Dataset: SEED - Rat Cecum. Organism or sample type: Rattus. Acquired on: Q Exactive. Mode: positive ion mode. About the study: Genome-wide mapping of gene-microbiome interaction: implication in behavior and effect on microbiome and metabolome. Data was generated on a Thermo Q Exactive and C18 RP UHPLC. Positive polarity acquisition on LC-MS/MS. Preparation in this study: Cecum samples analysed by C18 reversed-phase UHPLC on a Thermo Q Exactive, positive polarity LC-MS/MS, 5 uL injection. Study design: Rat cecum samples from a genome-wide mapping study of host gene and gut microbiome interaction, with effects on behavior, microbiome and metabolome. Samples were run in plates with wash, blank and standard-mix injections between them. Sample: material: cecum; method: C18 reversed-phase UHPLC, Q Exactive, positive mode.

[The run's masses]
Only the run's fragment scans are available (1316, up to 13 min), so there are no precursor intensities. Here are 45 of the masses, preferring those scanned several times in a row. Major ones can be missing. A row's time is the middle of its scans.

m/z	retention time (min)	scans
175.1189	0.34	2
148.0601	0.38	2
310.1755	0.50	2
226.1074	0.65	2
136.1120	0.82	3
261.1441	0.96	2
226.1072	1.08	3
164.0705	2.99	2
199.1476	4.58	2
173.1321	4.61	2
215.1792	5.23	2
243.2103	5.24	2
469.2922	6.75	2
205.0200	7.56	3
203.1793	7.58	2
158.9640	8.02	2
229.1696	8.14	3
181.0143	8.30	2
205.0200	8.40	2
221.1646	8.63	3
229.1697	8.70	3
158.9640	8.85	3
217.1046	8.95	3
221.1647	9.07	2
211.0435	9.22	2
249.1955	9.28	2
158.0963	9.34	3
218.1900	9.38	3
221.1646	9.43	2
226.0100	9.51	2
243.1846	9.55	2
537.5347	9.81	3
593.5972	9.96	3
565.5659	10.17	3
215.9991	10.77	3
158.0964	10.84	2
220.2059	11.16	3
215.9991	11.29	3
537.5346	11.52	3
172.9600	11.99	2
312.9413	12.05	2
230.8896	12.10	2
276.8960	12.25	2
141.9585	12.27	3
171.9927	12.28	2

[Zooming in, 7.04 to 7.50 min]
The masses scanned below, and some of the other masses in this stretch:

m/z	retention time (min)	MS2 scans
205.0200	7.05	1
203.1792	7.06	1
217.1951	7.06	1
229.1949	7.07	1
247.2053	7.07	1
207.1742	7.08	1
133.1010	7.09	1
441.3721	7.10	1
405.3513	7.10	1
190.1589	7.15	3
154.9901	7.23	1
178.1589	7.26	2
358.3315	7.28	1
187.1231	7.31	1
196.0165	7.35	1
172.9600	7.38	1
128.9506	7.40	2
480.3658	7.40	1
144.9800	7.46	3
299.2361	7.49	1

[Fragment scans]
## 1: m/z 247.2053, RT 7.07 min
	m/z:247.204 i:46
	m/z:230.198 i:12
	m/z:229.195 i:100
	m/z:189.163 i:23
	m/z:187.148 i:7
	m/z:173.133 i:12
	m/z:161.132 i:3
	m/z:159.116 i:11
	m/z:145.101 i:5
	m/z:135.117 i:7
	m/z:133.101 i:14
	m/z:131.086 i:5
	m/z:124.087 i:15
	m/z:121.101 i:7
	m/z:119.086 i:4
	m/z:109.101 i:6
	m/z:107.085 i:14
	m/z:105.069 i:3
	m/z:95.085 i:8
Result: The ion is C17H27O+. (p = 1.00).
Peak formulas, by exact mass: 247.204 precursor | 229.195 C17H25+ | 189.163 C14H21+ | 187.148 C14H19+ | 173.133 C13H17+ | 159.116 C12H15+ | 145.101 C11H13+ | 135.117 C10H15+ | 133.101 C10H13+ | 131.086 C10H11+ | 121.101 C9H13+ | 119.086 C9H11+ | 109.101 C8H13+ | 107.085 C8H11+ | 95.085 C7H11+
Chance of each structure for C17H26O [M+H]+: CC(=O)CC1(C)C2CC3(CC=C2C)C(C)CCC13 (0.13) | CCC=CCC=CCC=CCC=CCCC(C)=O (in silico) (0.03) | something else (0.84)

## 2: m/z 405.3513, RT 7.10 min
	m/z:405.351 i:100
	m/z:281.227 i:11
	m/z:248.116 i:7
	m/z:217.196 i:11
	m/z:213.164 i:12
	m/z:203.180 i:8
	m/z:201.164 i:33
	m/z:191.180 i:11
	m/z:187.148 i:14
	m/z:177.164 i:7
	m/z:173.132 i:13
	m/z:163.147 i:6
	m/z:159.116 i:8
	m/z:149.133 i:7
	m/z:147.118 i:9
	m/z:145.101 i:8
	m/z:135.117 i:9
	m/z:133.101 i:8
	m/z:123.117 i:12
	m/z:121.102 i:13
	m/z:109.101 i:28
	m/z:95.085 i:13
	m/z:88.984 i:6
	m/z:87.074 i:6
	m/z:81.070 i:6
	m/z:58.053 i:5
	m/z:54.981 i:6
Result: Likely formula C30H48O2 ([M+H-2H2O]+, ion C30H45+). (p = 0.83).
Peak formulas, by exact mass: 405.351 precursor | 213.164 C16H21+ | 203.180 C15H23+ | 201.164 C15H21+ | 191.180 C14H23+ | 187.148 C14H19+ | 177.164 C13H21+ | 173.132 C13H17+ | 163.147 C12H19+ | 159.116 C12H15+ | 149.133 C11H17+ | 145.101 C11H13+ | 135.117 C10H15+ | 133.101 C10H13+ | 123.117 C9H15+ | 121.102 C9H13+ | 109.101 C8H13+ | 95.085 C7H11+ | 81.070 C6H9+

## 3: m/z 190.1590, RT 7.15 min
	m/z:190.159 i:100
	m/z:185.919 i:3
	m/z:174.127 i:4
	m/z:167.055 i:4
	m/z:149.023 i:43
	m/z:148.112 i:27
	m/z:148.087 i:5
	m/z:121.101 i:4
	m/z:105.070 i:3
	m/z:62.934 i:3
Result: The ion is C13H20N+.

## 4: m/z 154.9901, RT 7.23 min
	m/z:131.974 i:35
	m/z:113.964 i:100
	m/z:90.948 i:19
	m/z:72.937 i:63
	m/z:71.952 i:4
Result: Likely inorganic or metal-containing ion. (p = 0.80)

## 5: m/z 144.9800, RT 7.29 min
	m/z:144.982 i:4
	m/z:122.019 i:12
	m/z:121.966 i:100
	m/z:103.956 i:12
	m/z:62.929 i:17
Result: Likely inorganic or metal-containing ion. (p = 0.80)

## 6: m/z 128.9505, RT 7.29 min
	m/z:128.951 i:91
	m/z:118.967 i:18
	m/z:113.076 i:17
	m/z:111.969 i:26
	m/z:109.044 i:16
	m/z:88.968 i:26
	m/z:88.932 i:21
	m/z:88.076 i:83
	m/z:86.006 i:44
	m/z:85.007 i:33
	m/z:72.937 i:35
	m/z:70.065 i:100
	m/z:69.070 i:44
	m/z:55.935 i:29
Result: Reads as iron adduct ion (FeC2H3NO2+). This scan alone may not settle the call. (p = 0.95)

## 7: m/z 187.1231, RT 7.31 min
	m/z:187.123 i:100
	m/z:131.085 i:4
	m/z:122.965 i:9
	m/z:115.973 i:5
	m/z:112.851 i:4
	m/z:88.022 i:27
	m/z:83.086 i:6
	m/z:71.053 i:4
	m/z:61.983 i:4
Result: Best ion formula, uncertain: C12H15N2+. This scan alone may not settle the call.

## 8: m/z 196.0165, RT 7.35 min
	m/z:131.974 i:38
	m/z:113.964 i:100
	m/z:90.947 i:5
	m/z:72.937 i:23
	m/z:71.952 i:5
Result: Likely inorganic or metal-containing ion. (p = 0.80)

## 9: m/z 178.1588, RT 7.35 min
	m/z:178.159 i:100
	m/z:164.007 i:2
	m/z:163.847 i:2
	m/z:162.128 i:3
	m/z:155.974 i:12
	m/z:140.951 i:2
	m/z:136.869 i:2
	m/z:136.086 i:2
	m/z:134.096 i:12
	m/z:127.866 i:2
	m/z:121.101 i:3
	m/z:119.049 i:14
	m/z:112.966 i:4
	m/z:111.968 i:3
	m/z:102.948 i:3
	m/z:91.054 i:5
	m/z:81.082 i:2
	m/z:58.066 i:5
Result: Best ion formula, uncertain: C12H20N+.

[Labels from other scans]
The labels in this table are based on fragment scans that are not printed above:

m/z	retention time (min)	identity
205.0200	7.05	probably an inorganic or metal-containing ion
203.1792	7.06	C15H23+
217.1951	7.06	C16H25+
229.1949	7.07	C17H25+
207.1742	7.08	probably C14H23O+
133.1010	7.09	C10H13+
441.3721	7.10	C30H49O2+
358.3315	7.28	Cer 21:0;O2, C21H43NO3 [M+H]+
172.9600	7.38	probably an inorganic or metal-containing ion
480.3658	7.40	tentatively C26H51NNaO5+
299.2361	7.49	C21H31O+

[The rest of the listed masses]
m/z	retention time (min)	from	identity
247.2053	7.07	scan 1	C17H27O+
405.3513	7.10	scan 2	probably C30H48O2 [M+H-2H2O]+
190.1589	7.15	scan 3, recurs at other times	probably C13H20N+ (perhaps background, or a peak's tail)
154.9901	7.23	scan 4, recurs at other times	probably an inorganic or metal-containing ion (perhaps background, or a peak's tail)
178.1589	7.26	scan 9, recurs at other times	tentatively C12H20N+ (perhaps background, or a peak's tail)
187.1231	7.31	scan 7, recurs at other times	tentatively C12H15N2+ (perhaps background, or a peak's tail)
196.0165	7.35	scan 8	probably an inorganic or metal-containing ion
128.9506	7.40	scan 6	probably an iron adduct ion
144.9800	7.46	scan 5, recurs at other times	probably an inorganic or metal-containing ion (perhaps background, or a peak's tail)